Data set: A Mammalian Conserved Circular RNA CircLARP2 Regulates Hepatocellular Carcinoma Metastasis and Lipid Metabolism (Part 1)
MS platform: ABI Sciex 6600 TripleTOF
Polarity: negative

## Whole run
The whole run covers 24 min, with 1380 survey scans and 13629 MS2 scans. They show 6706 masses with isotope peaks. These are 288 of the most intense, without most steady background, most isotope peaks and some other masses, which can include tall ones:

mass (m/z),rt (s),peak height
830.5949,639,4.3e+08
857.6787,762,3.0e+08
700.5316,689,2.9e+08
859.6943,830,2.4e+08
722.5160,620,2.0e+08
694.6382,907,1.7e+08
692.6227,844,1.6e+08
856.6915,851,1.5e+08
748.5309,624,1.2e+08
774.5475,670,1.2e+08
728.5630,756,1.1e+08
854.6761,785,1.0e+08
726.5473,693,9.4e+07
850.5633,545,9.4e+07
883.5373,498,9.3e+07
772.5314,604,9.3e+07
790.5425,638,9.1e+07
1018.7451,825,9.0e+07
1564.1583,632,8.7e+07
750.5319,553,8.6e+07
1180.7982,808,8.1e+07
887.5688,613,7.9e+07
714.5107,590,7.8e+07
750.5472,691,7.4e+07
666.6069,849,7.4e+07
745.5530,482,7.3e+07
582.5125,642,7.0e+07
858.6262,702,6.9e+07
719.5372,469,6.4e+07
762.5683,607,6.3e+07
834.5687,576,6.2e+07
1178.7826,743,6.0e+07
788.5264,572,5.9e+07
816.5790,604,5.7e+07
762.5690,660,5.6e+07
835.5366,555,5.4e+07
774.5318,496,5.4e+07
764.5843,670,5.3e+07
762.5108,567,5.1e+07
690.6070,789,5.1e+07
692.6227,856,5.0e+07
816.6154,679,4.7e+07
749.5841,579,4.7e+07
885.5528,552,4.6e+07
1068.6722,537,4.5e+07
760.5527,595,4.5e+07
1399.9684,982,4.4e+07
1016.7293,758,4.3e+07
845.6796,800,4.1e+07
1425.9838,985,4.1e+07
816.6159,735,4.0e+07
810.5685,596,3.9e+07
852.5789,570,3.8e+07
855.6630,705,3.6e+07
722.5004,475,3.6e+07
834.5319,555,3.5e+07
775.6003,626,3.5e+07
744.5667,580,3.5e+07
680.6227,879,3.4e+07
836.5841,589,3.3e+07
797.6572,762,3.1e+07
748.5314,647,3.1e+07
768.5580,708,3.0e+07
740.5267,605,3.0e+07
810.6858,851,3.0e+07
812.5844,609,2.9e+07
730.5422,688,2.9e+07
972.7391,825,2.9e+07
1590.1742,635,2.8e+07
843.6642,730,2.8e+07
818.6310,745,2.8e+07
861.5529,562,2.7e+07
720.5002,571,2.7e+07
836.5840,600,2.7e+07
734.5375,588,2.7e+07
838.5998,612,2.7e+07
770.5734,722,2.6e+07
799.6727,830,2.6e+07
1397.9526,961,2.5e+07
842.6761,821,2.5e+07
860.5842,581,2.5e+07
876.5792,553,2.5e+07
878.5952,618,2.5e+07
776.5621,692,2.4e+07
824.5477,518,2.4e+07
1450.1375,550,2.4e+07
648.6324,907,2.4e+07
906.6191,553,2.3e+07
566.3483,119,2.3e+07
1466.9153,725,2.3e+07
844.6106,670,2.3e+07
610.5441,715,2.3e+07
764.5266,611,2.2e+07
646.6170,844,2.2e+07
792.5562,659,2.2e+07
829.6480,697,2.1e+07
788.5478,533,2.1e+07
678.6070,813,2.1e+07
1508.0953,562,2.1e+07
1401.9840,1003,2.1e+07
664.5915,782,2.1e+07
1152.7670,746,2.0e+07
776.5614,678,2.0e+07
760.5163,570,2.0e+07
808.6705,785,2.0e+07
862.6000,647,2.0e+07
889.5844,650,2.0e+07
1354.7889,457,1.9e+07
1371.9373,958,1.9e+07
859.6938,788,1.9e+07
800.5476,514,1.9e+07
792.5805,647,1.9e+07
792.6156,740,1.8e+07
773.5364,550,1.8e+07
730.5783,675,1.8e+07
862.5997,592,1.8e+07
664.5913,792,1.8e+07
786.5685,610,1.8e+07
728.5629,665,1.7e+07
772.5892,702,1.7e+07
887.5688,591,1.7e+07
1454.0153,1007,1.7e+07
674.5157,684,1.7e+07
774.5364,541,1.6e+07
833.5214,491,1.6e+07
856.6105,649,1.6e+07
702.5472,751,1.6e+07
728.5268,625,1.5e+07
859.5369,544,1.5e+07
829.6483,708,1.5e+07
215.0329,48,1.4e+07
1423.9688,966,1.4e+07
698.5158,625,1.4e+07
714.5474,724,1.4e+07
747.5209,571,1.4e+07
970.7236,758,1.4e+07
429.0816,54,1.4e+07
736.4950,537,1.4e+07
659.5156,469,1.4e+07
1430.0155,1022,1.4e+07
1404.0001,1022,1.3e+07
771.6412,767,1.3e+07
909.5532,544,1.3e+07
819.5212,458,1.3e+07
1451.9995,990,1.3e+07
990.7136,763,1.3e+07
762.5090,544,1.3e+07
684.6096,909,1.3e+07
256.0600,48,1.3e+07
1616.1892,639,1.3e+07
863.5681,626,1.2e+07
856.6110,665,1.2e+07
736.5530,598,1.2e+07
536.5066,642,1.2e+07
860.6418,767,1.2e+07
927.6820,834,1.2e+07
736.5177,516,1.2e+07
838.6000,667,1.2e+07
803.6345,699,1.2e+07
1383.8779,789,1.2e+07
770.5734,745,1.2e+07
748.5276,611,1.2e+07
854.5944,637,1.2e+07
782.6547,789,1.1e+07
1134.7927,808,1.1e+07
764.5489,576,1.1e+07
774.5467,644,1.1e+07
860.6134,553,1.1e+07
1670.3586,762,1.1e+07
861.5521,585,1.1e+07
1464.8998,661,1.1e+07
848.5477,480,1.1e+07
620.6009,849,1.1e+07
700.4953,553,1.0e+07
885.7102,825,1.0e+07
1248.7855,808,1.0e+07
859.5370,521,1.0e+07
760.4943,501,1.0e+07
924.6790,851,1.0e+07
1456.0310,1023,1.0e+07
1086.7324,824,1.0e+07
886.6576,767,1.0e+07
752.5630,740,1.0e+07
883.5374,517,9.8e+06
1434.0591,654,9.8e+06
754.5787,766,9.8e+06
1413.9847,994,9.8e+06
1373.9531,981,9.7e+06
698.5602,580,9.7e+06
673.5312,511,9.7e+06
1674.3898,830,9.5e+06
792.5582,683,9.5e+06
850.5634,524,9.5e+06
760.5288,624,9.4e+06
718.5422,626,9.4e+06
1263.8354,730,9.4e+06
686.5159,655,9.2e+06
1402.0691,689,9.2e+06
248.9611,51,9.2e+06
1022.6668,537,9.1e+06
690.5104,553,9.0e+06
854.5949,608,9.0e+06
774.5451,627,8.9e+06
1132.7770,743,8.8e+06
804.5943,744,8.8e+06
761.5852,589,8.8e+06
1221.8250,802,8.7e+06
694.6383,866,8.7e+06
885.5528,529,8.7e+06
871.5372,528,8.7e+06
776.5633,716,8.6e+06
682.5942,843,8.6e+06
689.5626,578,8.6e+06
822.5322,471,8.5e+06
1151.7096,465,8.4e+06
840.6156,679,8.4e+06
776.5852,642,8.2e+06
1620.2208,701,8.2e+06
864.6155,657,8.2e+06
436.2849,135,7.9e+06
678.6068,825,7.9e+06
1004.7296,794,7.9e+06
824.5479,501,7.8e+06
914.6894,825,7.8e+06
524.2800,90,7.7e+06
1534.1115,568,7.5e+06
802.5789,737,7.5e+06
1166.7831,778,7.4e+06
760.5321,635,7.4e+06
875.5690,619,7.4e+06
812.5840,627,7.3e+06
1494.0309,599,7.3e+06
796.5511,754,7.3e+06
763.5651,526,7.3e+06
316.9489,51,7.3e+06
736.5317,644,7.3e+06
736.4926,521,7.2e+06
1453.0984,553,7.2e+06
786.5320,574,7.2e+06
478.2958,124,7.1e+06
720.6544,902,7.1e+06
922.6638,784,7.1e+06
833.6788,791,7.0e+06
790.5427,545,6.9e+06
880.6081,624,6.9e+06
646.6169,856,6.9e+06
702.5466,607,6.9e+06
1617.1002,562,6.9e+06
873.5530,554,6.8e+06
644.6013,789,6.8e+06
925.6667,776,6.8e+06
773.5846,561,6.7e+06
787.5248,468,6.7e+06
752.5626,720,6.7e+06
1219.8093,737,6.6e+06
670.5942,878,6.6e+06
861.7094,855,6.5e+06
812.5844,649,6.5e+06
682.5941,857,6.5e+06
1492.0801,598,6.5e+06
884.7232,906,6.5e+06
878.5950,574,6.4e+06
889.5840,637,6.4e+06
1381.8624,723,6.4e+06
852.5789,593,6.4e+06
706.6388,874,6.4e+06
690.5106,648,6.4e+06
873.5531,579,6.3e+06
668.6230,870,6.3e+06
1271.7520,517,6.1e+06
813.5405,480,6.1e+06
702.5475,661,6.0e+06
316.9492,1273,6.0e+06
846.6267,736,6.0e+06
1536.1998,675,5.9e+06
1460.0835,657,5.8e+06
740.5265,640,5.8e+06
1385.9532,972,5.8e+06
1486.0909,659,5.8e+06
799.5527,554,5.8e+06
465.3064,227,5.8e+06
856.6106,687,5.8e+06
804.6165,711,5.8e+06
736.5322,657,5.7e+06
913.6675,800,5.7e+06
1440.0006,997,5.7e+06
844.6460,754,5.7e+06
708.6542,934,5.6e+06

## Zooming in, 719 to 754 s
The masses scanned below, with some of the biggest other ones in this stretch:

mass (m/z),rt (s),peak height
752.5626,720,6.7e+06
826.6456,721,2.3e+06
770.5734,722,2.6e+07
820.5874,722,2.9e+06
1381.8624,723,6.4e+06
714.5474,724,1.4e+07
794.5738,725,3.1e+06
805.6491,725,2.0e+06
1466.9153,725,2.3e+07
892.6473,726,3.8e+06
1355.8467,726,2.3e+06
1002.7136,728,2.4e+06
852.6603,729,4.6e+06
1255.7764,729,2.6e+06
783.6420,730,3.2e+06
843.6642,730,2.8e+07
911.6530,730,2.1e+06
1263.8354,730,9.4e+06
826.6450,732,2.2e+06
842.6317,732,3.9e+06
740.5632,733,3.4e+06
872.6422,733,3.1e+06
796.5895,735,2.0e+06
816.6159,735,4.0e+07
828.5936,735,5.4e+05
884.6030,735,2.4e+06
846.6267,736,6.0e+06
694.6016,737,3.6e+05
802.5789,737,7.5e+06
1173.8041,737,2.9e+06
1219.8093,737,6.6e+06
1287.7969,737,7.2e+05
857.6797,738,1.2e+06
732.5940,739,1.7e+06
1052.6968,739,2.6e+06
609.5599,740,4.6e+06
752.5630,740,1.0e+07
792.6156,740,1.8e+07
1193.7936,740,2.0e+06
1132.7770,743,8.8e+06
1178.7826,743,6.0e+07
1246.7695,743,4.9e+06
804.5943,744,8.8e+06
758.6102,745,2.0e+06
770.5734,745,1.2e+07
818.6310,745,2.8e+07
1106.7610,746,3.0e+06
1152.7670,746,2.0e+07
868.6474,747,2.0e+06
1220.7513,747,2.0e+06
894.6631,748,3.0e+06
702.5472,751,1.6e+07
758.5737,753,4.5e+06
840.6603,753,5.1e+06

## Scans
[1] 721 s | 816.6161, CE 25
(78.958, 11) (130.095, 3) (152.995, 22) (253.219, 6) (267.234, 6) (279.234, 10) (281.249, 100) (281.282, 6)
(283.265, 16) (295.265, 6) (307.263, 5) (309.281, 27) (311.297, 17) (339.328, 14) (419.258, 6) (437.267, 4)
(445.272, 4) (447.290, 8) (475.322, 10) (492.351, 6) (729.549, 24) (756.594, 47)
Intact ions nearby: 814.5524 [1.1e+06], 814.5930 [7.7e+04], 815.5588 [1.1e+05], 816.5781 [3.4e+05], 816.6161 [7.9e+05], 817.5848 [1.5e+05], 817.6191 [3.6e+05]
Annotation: Tentatively the lipid PC O-36:2 (C44H86NO7P, [M+HCOO]-).
Peak assignments:
756.594 = C43H83NO7P- loss of C2H4O2
729.549 = C44H76NO5P-•
475.322 = C25H48O6P-
447.290 = C23H44O6P-
419.258 = C21H40O6P-
339.328 = C22H43O2-
311.297 = C20H39O2-
309.281 = C20H37O2-
295.265 = C19H35O2-
283.265 = C18H35O2-
281.249 = C18H33O2-
279.234 = C18H31O2-
267.234 = C17H31O2-
253.219 = C16H29O2-

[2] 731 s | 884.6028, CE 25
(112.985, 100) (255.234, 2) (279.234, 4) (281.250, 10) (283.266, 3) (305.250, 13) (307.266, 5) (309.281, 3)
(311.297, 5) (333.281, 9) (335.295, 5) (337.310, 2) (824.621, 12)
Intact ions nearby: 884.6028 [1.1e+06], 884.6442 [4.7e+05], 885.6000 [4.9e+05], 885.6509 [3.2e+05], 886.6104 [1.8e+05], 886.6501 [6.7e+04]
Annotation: Appears at about the same time as scan 1, and the two masses fit one molecule, C44H86NO7P, as [M+HCOO]- there and [M+HCOO+HCOONa]- here. That would make the ion C46H88NNaO11P-.

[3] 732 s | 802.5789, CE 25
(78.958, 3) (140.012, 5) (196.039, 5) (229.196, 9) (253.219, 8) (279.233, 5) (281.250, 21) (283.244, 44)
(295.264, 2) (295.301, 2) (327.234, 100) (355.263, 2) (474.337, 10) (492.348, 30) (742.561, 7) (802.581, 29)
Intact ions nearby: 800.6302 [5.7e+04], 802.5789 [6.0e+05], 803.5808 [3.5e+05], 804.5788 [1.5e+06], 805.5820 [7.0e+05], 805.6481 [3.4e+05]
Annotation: C47H81NO7P-; most likely C47H82NO7P as [M-H]-. No structure assigned.
Peak assignments:
802.581 = C47H81NO7P- precursor
492.348 = C25H51NO6P-
474.337 = C25H49NO5P-
327.234 = C22H31O2-
283.244 = C21H31-
281.250 = C18H33O2-
279.233 = C18H31O2-
253.219 = C16H29O2-
229.196 = C17H25-
196.039 = C5H11NO5P-
140.012 = C2H7NO4P-

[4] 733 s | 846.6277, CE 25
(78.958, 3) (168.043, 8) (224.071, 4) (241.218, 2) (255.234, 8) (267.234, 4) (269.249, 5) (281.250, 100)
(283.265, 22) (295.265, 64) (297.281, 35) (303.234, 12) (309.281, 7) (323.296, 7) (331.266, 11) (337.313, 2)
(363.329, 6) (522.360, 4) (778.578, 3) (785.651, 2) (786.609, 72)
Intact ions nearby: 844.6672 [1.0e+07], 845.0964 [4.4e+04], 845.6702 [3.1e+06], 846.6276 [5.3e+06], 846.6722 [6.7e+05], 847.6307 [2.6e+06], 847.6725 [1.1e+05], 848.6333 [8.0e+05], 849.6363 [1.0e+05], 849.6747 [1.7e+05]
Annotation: C46H89NO10P-; most likely C45H88NO8P as [M+HCOO]-. No structure assigned. Class: Glycerophospholipids.
Peak assignments:
363.329 = C24H43O2-
331.266 = C22H35O2-
323.296 = C21H39O2-
309.281 = C20H37O2-
303.234 = C20H31O2-
297.281 = C19H37O2-
295.265 = C19H35O2-
283.265 = C18H35O2-
281.250 = C18H33O2-
269.249 = C17H33O2-
267.234 = C17H31O2-
255.234 = C16H31O2-
168.043 = C4H11NO4P-

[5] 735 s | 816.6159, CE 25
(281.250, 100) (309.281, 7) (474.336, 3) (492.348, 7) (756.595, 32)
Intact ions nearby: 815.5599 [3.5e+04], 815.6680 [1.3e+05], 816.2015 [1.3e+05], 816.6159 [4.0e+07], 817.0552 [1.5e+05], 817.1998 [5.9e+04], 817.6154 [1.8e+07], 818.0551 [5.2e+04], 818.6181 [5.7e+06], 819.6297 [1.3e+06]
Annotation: C45H87NO9P-; most likely C44H86NO7P as [M+HCOO]-. No structure assigned. Class: Glycerophospholipids.
Peak assignments:
756.595 = C43H83NO7P- loss of C2H4O2
492.348 = C25H51NO6P-
309.281 = C20H37O2-
281.250 = C18H33O2-

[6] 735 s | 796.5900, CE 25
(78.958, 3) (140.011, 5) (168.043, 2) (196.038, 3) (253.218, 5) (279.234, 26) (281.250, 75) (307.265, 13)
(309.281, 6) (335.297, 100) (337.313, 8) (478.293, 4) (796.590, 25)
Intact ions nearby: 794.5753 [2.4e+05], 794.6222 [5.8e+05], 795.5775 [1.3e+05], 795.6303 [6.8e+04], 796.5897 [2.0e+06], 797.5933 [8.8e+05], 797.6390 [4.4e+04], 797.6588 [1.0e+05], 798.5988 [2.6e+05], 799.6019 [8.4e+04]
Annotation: Level 3: PE 18:1_22:2 | C45H84NO8P | [M-H]-.
Peak assignments:
796.590 = C45H83NO8P- precursor
337.313 = C22H41O2-
335.297 = C22H39O2-
309.281 = C20H37O2-
307.265 = C20H35O2-
281.250 = C18H33O2-
279.234 = C18H31O2-
253.218 = C16H29O2-

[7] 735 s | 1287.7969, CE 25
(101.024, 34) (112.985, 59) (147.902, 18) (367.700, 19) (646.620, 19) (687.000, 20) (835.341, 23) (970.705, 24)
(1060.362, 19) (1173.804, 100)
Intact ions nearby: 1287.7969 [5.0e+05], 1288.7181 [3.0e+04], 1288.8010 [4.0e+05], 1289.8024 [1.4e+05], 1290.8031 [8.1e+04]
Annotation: Ion formula probably C64H114F3N2O20-. This ion alone may not settle the call.

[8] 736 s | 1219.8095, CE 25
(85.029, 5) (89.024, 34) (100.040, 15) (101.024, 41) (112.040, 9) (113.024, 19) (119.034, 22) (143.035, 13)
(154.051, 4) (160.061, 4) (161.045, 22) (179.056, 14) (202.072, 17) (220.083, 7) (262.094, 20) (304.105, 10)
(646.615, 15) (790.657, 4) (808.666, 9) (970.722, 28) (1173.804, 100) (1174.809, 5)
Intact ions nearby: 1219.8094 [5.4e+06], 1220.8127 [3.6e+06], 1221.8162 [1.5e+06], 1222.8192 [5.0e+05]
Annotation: The ion is C63H115N2O20-. Class: Sphingolipids.
Peak assignments:
1173.804 = C62H113N2O18- loss of CH2O2
970.722 = C54H100NO13-
304.105 = C12H18NO8-
262.094 = C10H16NO7-
220.083 = C8H14NO6-
202.072 = C8H12NO5-
179.056 = C6H11O6-
161.045 = C6H9O5-
160.061 = C6H10NO4-
143.035 = C6H7O4-
119.034 = C4H7O4-
113.024 = C5H5O3-
112.040 = C5H6NO2-
100.040 = C4H6NO2-

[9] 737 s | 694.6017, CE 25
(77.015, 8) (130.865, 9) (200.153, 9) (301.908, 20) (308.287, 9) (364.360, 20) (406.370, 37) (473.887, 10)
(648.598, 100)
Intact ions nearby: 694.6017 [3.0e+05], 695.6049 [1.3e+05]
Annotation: The ion is C42H80NO6-.

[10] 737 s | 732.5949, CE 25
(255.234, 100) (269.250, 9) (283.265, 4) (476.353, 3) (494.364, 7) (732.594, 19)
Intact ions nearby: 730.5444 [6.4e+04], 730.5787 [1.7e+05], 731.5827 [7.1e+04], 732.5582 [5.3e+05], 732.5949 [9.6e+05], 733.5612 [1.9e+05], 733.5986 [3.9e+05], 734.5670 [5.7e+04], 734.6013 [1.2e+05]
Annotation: The ion is C41H83NO7P-. Class: Glycerophospholipids.
Peak assignments:
732.594 = C41H83NO7P- precursor
494.364 = C25H53NO6P-
269.250 = C17H33O2-
255.234 = C16H31O2-

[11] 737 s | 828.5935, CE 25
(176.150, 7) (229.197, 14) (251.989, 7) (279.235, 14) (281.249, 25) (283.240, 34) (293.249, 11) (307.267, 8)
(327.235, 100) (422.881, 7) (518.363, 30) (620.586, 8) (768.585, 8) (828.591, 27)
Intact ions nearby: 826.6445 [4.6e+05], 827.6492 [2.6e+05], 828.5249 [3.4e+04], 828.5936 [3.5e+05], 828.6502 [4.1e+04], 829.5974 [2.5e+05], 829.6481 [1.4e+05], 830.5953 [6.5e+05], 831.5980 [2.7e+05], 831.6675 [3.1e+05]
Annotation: C49H83NO7P-; most likely C49H84NO7P as [M-H]-. No structure assigned. Class: Glycerophospholipids.
Peak assignments:
828.591 = C49H83NO7P- precursor
518.363 = C27H53NO6P-
327.235 = C22H31O2-
293.249 = C19H33O2-
281.249 = C18H33O2-
229.197 = C17H25-

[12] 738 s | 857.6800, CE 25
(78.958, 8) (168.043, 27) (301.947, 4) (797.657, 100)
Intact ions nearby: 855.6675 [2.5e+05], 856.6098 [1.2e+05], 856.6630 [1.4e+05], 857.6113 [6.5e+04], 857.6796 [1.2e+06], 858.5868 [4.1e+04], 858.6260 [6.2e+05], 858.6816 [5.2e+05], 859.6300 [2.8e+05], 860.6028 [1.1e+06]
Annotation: Fragments are those of a sphingomyelin. Mass fits SM 42:2;O2, C47H93N2O6P, as [M+HCOO]-. Only the total of carbons and double bonds is known.
Peak assignments:
797.657 = C46H90N2O6P- loss of C2H4O2
168.043 = C4H11NO4P-

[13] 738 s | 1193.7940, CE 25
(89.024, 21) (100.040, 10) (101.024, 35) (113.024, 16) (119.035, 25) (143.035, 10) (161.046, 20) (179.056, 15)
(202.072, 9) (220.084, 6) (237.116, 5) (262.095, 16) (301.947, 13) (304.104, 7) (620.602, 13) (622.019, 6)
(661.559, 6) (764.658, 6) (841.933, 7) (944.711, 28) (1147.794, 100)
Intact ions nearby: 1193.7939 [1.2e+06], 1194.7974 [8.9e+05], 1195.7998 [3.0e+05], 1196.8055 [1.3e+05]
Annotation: The ion is C61H113N2O20-.

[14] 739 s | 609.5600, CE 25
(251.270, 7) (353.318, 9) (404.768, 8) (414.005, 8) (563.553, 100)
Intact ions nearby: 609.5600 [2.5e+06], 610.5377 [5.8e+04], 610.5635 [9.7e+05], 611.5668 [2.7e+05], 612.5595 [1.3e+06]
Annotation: The ion is C37H73N2O4-.
Peak assignments:
563.553 = C36H71N2O2- loss of CH2O2
353.318 = C21H41N2O2-

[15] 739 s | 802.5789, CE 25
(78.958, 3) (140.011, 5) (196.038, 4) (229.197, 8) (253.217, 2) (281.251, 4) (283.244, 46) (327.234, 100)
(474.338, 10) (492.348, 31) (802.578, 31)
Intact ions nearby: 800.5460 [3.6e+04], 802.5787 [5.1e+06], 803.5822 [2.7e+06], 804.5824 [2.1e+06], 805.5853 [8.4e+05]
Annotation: The ion is C47H81NO7P-. Class: Glycerophospholipids.
Peak assignments:
802.578 = C47H81NO7P- precursor
492.348 = C25H51NO6P-
474.338 = C25H49NO5P-
327.234 = C22H31O2-
283.244 = C21H31-
229.197 = C17H25-
140.011 = C2H7NO4P-

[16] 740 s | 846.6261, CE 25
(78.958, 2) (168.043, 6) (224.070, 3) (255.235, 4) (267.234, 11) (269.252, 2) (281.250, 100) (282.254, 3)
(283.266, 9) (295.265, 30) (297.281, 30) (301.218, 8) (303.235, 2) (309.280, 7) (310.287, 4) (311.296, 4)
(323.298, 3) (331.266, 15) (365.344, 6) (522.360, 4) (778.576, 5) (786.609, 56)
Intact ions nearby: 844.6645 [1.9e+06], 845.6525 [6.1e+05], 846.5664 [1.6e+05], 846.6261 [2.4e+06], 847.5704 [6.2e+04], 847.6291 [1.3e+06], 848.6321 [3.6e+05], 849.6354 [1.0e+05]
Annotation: PC 18:1_19:0, C45H88NO8P, [M+HCOO]-; phosphatidylcholine by its class-specific fragments.
Peak assignments:
365.344 = C24H45O2-
331.266 = C22H35O2-
309.280 = C20H37O2-
301.218 = C20H29O2-
297.281 = C19H37O2-
295.265 = C19H35O2-
283.266 = C18H35O2-
281.250 = C18H33O2-
267.234 = C17H31O2-
168.043 = C4H11NO4P-

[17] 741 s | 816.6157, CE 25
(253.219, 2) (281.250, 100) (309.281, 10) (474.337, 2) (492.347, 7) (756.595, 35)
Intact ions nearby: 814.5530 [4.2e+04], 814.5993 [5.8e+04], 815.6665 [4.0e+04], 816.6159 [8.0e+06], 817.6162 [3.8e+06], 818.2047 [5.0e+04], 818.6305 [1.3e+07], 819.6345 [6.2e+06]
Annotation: C45H87NO9P-; most likely C44H86NO7P as [M+HCOO]-. No structure assigned. Class: Glycerophospholipids.
Peak assignments:
756.595 = C43H83NO7P- loss of C2H4O2
492.347 = C25H51NO6P-
309.281 = C20H37O2-
281.250 = C18H33O2-

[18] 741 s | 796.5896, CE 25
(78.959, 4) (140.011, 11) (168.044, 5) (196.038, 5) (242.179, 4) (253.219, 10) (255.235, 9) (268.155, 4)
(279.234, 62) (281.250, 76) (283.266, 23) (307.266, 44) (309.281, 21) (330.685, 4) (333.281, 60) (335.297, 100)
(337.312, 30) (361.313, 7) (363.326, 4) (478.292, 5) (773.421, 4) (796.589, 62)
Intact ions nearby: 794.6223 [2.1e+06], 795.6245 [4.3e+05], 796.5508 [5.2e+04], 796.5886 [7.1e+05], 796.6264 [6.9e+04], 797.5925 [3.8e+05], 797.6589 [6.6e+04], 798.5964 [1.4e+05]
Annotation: Lipid: PE 40:3 (C45H84NO8P, [M-H]-).
Peak assignments:
796.589 = C45H83NO8P- precursor
361.313 = C24H41O2-
337.312 = C22H41O2-
335.297 = C22H39O2-
333.281 = C22H37O2-
309.281 = C20H37O2-
307.266 = C20H35O2-
281.250 = C18H33O2-
279.234 = C18H31O2-
253.219 = C16H29O2-
196.038 = C5H11NO5P-
168.044 = C4H11NO4P-
140.011 = C2H7NO4P-
78.959 = O3P-

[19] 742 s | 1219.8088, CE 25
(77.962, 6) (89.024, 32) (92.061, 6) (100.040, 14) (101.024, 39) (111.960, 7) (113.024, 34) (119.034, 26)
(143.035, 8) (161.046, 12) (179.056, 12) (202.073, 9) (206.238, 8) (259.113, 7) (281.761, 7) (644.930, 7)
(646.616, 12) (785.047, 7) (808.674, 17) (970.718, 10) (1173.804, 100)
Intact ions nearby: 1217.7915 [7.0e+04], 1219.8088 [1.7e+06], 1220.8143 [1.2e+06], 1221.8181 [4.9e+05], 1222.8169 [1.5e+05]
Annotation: The ion is C63H115N2O20-.
Peak assignments:
1173.804 = C62H113N2O18- loss of CH2O2
808.674 = C51H88N2O5-•
259.113 = C19H15O-
202.073 = C8H12NO5-
179.056 = C6H11O6-
161.046 = C6H9O5-
143.035 = C6H7O4-
119.034 = C4H7O4-
113.024 = C5H5O3-
100.040 = C4H6NO2-

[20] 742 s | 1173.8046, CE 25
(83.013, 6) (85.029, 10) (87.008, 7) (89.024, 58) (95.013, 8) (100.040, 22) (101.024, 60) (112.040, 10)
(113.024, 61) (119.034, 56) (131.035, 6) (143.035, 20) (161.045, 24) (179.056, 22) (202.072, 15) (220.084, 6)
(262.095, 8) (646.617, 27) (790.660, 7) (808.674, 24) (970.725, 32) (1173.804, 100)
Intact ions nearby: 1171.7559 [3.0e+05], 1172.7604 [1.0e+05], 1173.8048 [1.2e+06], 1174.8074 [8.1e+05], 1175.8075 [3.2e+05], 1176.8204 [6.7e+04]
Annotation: Comes out with scan 8, and the two masses fit one molecule, C62H114N2O18, as [M+HCOO]- there and [M-H]- here. So this ion is probably C62H113N2O18-.
Peak assignments:
1173.804 = C62H113N2O18- precursor
970.725 = C54H100NO13-
808.674 = C51H88N2O5-•
790.660 = C48H88NO7-
262.095 = C10H16NO7-
220.084 = C8H14NO6-
202.072 = C8H12NO5-
179.056 = C6H11O6-
161.045 = C6H9O5-
143.035 = C6H7O4-
131.035 = C5H7O4-
119.034 = C4H7O4-
113.024 = C5H5O3-
112.040 = C5H6NO2-

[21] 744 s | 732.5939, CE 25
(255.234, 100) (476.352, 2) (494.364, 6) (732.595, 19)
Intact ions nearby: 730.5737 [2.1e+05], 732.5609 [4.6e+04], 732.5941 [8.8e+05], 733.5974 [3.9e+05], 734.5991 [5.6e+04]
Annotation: The ion is C41H83NO7P-. Class: Glycerophospholipids.
Peak assignments:
732.595 = C41H83NO7P- precursor
494.364 = C25H53NO6P-
255.234 = C16H31O2-

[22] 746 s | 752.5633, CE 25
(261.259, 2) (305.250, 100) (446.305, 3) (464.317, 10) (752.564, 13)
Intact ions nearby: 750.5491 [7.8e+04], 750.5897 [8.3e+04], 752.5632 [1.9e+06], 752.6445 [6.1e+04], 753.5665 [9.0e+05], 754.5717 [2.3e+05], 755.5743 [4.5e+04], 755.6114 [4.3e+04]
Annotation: C43H79NO7P-; most likely C43H80NO7P as [M-H]-. No structure assigned. Class: Glycerophospholipids.
Peak assignments:
752.564 = C43H79NO7P- precursor
464.317 = C23H47NO6P-
305.250 = C20H33O2-

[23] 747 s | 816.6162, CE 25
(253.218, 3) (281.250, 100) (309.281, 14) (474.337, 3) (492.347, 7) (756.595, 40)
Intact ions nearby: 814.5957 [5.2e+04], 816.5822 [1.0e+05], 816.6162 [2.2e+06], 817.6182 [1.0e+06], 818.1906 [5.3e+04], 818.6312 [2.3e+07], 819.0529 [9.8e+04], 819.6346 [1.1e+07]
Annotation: C45H87NO9P-; most likely C44H86NO7P as [M+HCOO]-. No structure assigned.
Peak assignments:
756.595 = C43H83NO7P- loss of C2H4O2
492.347 = C25H51NO6P-
309.281 = C20H37O2-
281.250 = C18H33O2-

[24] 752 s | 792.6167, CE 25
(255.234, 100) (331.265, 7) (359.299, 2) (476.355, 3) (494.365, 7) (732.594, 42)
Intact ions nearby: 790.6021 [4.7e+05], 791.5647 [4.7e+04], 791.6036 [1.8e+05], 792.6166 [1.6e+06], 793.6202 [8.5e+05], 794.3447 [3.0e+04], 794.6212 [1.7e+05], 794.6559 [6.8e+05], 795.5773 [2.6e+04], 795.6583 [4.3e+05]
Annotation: Tentatively the lipid PC O-34:0 (C42H86NO7P, [M+HCOO]-).
Peak assignments:
732.594 = C41H83NO7P- loss of C2H4O2
331.265 = C22H35O2-
255.234 = C16H31O2-

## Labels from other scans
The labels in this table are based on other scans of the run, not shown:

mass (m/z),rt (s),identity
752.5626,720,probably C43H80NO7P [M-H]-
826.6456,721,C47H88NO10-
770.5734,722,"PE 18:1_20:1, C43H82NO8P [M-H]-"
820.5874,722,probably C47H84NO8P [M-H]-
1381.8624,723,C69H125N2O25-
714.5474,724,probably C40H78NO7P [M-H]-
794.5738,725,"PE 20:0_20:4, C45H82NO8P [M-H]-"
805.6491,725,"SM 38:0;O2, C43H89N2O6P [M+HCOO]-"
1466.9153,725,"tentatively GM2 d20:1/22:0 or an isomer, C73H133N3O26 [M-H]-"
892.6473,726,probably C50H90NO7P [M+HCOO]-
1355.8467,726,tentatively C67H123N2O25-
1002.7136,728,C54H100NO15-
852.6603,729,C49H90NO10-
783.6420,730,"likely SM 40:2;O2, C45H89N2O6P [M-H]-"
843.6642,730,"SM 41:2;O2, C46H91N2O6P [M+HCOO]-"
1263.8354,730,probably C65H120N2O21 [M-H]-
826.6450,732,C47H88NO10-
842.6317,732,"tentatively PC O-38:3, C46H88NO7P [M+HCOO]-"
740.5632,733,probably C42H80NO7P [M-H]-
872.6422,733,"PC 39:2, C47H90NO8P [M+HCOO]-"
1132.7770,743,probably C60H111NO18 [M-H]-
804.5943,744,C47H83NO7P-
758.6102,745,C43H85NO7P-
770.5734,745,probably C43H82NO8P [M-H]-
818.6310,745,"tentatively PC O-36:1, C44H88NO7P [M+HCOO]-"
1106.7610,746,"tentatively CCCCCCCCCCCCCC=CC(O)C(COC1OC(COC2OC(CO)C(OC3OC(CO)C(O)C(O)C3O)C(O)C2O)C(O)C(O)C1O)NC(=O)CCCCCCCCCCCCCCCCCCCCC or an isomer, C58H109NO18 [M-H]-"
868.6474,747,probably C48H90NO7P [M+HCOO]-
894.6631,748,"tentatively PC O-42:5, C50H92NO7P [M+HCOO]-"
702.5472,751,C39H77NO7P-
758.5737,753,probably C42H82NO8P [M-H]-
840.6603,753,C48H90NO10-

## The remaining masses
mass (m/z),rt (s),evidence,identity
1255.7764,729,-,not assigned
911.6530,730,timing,probably [M+HCOO+HCOONa]- of the molecule that gives 843.6642 (SM 41:2;O2)
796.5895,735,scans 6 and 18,"PE 18:1_22:2, C45H84NO8P [M-H]-"
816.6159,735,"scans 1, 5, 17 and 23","tentatively PC O-36:2, C44H86NO7P [M+HCOO]-"
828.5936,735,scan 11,probably C49H84NO7P [M-H]-
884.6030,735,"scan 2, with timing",probably [M+HCOO+HCOONa]- of the molecule that gives 816.6159 (tentatively PC O-36:2)
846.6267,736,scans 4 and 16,"PC 18:1_19:0, C45H88NO8P [M+HCOO]-"
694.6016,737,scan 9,probably C42H80NO6-
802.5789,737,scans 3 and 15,probably C47H82NO7P [M-H]-
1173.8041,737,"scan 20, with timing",probably [M-H]- of the molecule that gives 1219.8093 (C62H114N2O18)
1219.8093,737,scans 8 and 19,"C63H115N2O20-, which with 1173.8041 fits [M+HCOO]- of C62H114N2O18"
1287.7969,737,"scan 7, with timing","tentatively C64H114F3N2O20-, though it may just be [M+HCOO+HCOONa]- of the molecule that gives 1219.8093 (C62H114N2O18)"
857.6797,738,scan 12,"SM 42:2;O2, C47H93N2O6P [M+HCOO]-"
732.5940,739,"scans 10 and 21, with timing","C41H83NO7P-, probably an in-source fragment of the molecule that gives 792.6156 (tentatively PC O-34:0)"
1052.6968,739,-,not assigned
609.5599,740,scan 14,C37H73N2O4-
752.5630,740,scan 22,probably C43H80NO7P [M-H]-
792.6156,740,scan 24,"tentatively PC O-34:0, C42H86NO7P [M+HCOO]-"
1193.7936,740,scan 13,probably C61H113N2O20-
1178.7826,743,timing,probably [M+HCOO]- of the molecule that gives 1132.7770 (C60H111NO18)
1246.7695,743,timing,probably [M+CF3COO]- of the molecule that gives 1132.7770 (C60H111NO18)
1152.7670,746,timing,probably [M+HCOO]- of the molecule that gives 1106.7610 (C58H109NO18)
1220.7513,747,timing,probably [M+CF3COO]- of the molecule that gives 1106.7610 (C58H109NO18)

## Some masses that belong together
- At 730 s, 2 masses probably come from one molecule, SM 41:2;O2 (C46H91N2O6P): 843.6642 [M+HCOO]- and 911.6530 [M+HCOO+HCOONa]-.
- At 735 s, 2 masses probably come from one molecule, tentatively PC O-36:2 (C44H86NO7P): 816.6159 [M+HCOO]- and 884.6030 [M+HCOO+HCOONa]-.
- At 737 s, 2 masses probably come from one molecule, C62H114N2O18: 1219.8093 [M+HCOO]- and 1173.8041 [M-H]-.
- At 740 s, 2 masses probably come from one molecule, tentatively PC O-34:0 (C42H86NO7P): 792.6156 [M+HCOO]- and 732.5940 fragment.
- At 743 s, 3 masses probably come from one molecule, C60H111NO18: 1132.7770 [M-H]-, 1178.7826 [M+HCOO]- and 1246.7695 [M+CF3COO]-.
- At 746 s, 3 masses probably come from one molecule, tentatively CCCCCCCCCCCCCC=CC(O)C(COC1OC(COC2OC(CO)C(OC3OC(CO)C(O)C(O)C3O)C(O)C2O)C(O)C(O)C1O)NC(=O)CCCCCCCCCCCCCCCCCCCCC or an isomer (C58H109NO18): 1106.7610 [M-H]-, 1152.7670 [M+HCOO]- and 1220.7513 [M+CF3COO]-.